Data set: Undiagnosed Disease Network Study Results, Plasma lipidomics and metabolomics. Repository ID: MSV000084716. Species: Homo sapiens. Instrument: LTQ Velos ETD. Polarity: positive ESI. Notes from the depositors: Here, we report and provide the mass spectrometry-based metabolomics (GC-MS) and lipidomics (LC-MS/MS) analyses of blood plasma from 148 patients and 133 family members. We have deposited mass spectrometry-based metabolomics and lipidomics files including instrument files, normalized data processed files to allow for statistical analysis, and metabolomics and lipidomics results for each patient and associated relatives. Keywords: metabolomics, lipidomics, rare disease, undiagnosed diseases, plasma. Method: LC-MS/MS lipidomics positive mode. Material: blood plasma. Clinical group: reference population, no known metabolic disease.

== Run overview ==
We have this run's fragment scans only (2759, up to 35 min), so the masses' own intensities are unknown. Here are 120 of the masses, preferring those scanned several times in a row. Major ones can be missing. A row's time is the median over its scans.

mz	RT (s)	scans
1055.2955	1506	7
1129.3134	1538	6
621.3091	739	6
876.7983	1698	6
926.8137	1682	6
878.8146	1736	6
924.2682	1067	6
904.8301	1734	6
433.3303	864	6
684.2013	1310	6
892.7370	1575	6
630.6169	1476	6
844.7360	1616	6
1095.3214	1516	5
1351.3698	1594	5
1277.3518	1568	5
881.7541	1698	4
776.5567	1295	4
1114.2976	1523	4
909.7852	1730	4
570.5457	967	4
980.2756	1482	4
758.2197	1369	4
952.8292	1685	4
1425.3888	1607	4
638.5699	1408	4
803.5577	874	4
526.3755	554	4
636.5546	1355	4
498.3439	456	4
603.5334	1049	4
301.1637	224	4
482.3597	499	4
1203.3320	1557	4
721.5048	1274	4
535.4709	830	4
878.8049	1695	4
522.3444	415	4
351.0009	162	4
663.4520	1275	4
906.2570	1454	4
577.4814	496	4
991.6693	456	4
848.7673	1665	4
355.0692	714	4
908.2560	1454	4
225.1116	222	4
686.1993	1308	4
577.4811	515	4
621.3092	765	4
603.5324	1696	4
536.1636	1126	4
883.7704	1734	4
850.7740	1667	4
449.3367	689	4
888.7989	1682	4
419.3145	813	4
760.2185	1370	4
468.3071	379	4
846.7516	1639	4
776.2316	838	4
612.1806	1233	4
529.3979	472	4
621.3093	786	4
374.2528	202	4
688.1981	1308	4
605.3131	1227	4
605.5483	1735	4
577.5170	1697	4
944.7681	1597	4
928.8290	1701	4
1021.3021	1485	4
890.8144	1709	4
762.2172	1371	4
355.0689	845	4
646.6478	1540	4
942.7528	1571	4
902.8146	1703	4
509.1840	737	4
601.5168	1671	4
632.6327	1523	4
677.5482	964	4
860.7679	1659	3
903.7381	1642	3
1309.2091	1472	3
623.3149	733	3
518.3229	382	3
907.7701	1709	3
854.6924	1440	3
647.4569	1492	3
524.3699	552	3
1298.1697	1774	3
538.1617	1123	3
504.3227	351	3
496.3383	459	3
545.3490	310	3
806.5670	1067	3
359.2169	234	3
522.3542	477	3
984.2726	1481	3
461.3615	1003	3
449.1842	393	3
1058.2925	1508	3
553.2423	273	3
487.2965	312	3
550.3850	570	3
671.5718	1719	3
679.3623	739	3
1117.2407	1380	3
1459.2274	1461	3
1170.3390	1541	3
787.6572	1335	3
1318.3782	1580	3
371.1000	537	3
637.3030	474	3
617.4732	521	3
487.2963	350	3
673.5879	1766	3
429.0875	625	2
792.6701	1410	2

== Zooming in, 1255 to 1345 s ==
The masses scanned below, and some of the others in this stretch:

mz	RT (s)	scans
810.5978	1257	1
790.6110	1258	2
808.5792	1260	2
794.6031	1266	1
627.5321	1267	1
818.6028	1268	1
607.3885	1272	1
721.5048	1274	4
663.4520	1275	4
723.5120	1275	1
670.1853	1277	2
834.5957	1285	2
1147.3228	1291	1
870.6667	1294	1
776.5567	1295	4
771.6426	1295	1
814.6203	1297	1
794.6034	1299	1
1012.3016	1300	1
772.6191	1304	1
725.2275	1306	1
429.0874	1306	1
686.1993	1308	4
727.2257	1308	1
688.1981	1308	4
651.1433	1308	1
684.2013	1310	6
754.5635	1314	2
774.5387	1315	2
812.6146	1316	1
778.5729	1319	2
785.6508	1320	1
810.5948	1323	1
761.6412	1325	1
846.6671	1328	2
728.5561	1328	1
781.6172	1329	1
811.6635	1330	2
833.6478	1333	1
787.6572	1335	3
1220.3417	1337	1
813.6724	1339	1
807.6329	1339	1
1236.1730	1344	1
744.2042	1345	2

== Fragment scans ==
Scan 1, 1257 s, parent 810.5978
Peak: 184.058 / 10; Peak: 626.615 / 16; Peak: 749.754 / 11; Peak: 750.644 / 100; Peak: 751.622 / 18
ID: Ion formula probably C46H85NO8P+. Much of the strong signal is not assigned to this ion.

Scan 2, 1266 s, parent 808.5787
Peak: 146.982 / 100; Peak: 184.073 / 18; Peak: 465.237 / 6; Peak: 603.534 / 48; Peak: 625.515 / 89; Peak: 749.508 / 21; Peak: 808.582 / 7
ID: C44H84NNaO8P+; most likely C44H84NO8P as [M+Na]+. No structure assigned. Estimated probability 0.70. Class: Glycerophospholipids.
Peak formulas, by exact mass:
  146.982 C2H5NaO4P+
  465.237 C23H39NaO6P+
  749.508 C41H75NaO8P+ loss of C3H9N
  808.582 C44H84NNaO8P+ precursor

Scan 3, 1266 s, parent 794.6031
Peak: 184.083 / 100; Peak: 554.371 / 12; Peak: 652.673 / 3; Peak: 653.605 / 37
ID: Ion formula probably C46H85NO7P+. This scan alone may not settle the call.

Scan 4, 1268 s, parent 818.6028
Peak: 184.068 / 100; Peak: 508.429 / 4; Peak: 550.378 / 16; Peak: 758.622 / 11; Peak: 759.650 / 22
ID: Ion formula probably C48H85NO7P+. Much of the strong signal is not assigned to this ion.

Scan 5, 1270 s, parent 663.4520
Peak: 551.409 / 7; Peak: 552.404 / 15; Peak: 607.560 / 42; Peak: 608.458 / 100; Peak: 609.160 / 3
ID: Ion formula C42H64O4P+; adduct and structure open. This scan alone may not settle the call. Much of the strong signal is not assigned to this ion.

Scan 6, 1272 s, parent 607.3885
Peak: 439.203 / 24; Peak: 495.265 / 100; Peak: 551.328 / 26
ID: C38H56O4P+; most likely C38H55O4P as [M+H]+. No structure assigned. Estimated probability 0.88. Class: Organic phosphoric acids and derivatives.
Candidates for C38H55O4P [M+H]+, with the chance of each:
  0.16 CC(C)(C)c1ccc(OP(=O)(Oc2ccc(C(C)(C)C)cc2C(C)(C)C)Oc2ccc(C(C)(C)C)cc2C(C)(C)C)cc1 (in silico)
  0.04 (2-tert-butylphenyl) bis(2,4-ditert-butylphenyl) phosphate, CC(C)(C)c1ccc(OP(=O)(Oc2ccccc2C(C)(C)C)Oc2ccc(C(C)(C)C)cc2C(C)(C)C)c(C(C)(C)C)c1
  0.80 other
Peak formulas, by exact mass:
  439.203 C26H32O4P+ loss of C12H24
  495.265 C30H40O4P+ loss of C8H16
  551.328 C34H48O4P+ loss of C4H8

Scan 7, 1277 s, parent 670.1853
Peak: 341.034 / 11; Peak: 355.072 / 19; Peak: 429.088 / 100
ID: Likely siloxane background ion. Estimated probability 0.95.

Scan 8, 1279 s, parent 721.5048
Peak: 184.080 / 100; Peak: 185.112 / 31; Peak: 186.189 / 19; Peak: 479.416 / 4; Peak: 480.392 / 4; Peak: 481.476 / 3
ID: Ion formula probably C38H73O12+. This scan alone may not settle the call. Much of the strong signal is not assigned to this ion.

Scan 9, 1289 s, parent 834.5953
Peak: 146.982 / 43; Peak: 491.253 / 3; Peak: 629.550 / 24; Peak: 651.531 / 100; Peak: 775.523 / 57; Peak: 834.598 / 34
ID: Ion formula probably C46H86NNaO8P+. Estimated probability 0.59. Class: Glycerophospholipids.
Peak formulas, by exact mass:
  146.982 C2H5NaO4P+
  629.550 C41H73O4+
  775.523 C43H77NaO8P+ loss of C3H9N
  834.598 C46H86NNaO8P+ precursor

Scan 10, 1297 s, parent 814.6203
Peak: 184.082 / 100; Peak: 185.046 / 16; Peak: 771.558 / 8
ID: Ion formula probably C46H87NO8P+. The selected precursor is its M+2 isotope peak.

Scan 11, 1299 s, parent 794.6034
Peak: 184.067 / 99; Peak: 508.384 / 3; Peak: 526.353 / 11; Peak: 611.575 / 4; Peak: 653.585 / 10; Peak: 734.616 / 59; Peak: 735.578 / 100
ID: Ion formula probably C46H85NO7P+. This scan alone may not settle the call. Much of the strong signal is not assigned to this ion.

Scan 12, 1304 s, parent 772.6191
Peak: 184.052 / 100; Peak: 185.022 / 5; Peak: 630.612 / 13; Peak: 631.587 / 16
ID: Likely the lipid PC O-36:2 (C44H86NO7P, [M+H]+). Estimated probability 0.72.
Peak formulas, by exact mass:
  185.022 C4H10O6P+

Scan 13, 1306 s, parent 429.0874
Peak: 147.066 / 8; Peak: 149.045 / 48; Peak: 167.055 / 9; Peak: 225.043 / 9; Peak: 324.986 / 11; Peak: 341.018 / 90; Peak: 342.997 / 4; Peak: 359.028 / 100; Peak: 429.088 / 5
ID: Likely siloxane background ion. Estimated probability 0.95.

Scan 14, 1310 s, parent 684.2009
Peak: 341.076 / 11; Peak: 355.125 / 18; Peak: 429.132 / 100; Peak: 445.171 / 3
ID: Likely siloxane background ion. This scan alone may not settle the call. Estimated probability 0.93.

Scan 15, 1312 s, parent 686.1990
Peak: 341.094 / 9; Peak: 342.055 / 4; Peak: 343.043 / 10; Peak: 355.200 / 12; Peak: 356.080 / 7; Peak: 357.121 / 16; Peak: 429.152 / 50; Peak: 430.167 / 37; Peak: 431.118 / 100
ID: Likely siloxane background ion. This scan alone may not settle the call. Estimated probability 0.93.

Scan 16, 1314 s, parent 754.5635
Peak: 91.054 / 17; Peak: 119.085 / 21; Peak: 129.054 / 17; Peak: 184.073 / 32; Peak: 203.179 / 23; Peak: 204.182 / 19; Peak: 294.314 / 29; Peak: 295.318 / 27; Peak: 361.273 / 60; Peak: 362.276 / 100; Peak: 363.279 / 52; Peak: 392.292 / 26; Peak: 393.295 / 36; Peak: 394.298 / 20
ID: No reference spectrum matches. Formula: undetermined. By mass alone: 129.054 C6H9O3+, 119.085 C9H11+, 91.054 C7H7+. Often a marker: 91.054 (benzyl or tropylium); isomers are possible.

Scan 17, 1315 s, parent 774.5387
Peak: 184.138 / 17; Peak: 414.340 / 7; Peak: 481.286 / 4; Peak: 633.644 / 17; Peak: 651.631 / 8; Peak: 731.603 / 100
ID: Ion formula C43H78NNaO7P+; adduct and structure open. This ion alone may not settle the call. Much of the strong signal is not assigned to this ion.

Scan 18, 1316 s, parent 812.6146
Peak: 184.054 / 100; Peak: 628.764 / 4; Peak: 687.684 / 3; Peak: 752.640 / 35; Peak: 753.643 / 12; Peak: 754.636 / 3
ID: Ion formula probably C46H87NO8P+.

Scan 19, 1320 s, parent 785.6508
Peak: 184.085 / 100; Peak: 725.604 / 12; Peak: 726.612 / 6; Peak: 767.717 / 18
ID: Likely the lipid SM 40:2;O2 (C45H89N2O6P, [M+H]+). Estimated probability 0.75.
Peak formulas, by exact mass:
  726.612 C43H85NO5P+ loss of C2H5NO

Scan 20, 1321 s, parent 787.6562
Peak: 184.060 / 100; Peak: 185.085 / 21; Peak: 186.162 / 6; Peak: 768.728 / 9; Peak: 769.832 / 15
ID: Ion formula probably C45H90N2O6P+. The selected precursor is its M+2 isotope peak.

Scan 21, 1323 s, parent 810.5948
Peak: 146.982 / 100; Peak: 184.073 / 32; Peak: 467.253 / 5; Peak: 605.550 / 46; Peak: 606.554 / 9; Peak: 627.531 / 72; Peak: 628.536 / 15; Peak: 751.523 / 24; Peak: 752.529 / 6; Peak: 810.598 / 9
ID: Ion formula probably C44H86NNaO8P+. This scan alone may not settle the call. Estimated probability 0.89.
Peak formulas, by exact mass:
  146.982 C2H5NaO4P+
  467.253 C23H41NaO6P+
  605.550 C39H73O4+
  751.523 C41H77NaO8P+ loss of C3H9N
  810.598 C44H86NNaO8P+ precursor

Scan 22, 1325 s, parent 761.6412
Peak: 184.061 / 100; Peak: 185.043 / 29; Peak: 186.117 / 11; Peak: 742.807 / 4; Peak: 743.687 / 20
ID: Ion formula probably C43H88N2O6P+. The selected precursor is its M+2 isotope peak.

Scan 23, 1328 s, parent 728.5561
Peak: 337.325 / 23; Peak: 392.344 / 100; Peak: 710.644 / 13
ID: Ion formula C41H79NO7P+; adduct and structure open. Estimated probability 0.94. Class: Glycerophospholipids. This scan alone may not settle the call.

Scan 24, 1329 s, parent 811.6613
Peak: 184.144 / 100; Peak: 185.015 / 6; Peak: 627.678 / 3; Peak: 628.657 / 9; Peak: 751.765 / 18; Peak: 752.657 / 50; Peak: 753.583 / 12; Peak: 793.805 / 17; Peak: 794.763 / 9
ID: Ion formula probably C45H93N2NaO6P+. This scan alone may not settle the call.

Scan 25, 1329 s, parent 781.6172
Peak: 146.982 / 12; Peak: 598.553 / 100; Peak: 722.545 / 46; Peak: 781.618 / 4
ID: C43H87N2NaO6P+; most likely C43H87N2O6P as [M+Na]+. No structure assigned. Estimated probability 0.93. Class: Sphingolipids.
Peak formulas, by exact mass:
  146.982 C2H5NaO4P+
  722.545 C40H78NNaO6P+ loss of C3H9N
  781.618 C43H87N2NaO6P+ precursor

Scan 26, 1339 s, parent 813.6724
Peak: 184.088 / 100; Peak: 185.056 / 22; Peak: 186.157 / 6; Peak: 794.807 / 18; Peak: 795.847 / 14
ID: Tentatively the lipid SM 42:3;O2 (C47H91N2O6P, [M+H]+). The selected precursor is its M+2 isotope peak. Estimated probability 0.51.

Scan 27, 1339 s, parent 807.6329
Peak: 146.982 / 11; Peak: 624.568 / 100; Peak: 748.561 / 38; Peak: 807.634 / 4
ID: Tentatively the lipid SM 40:2;O2 (C45H89N2O6P, [M+Na]+). Estimated probability 0.51.
Peak formulas, by exact mass:
  146.982 C2H5NaO4P+
  748.561 C42H80NNaO6P+ loss of C3H9N
  807.634 C45H89N2NaO6P+ precursor

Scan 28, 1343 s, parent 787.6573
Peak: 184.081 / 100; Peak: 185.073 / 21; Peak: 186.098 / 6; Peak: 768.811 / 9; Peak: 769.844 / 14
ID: Ion formula probably C45H90N2O6P+. The selected precursor is its M+2 isotope peak.

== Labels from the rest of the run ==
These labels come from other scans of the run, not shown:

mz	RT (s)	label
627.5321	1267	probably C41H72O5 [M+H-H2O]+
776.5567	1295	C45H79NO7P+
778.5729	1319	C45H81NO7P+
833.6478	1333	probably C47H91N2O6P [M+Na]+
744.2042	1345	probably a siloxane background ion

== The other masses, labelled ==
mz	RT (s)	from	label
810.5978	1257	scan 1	tentatively C46H85NO8P+ (the spectrum may be mixed)
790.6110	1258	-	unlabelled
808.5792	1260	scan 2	probably C44H84NO8P [M+Na]+
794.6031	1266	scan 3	tentatively C46H85NO7P+
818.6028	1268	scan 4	tentatively C48H85NO7P+ (the spectrum may be mixed)
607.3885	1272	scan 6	probably C38H55O4P [M+H]+
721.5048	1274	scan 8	tentatively C38H73O12+ (the spectrum may be mixed)
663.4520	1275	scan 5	probably C42H64O4P+ (the spectrum may be mixed)
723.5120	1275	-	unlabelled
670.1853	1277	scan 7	probably a siloxane background ion
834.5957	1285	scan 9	tentatively C46H86NNaO8P+
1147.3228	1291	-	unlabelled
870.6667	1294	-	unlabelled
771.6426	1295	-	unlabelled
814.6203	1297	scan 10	perhaps an isotope peak of C46H87NO8P+
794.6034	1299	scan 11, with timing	tentatively C46H85NO7P+ (the spectrum may be mixed), though it may just be [M+Na]+ of the molecule that gives 772.6191 (likely PC O-36:2)
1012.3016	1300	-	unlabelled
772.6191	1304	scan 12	likely PC O-36:2, C44H86NO7P [M+H]+
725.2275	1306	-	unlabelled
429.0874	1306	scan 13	probably a siloxane background ion
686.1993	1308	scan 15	probably a siloxane background ion
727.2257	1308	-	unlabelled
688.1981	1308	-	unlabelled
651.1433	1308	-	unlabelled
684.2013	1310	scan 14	probably a siloxane background ion
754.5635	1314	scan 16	unlabelled
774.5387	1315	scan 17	probably C43H78NNaO7P+ (the spectrum may be mixed)
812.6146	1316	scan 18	tentatively C46H87NO8P+
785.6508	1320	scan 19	likely SM 40:2;O2, C45H89N2O6P [M+H]+
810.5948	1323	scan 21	tentatively C44H86NNaO8P+
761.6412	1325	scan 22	perhaps an isotope peak of C43H88N2O6P+
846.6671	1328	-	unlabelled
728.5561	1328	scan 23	probably C41H79NO7P+
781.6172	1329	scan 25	probably C43H87N2O6P [M+Na]+
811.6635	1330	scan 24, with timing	tentatively C45H93N2NaO6P+, though it may just be [M+H]+ of the molecule that gives 833.6478 (C47H91N2O6P)
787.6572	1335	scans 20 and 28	perhaps an isotope peak of C45H90N2O6P+
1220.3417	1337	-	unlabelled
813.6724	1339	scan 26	perhaps an isotope peak of C47H92N2O6P+
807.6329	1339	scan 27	tentatively SM 40:2;O2, C45H89N2O6P [M+Na]+
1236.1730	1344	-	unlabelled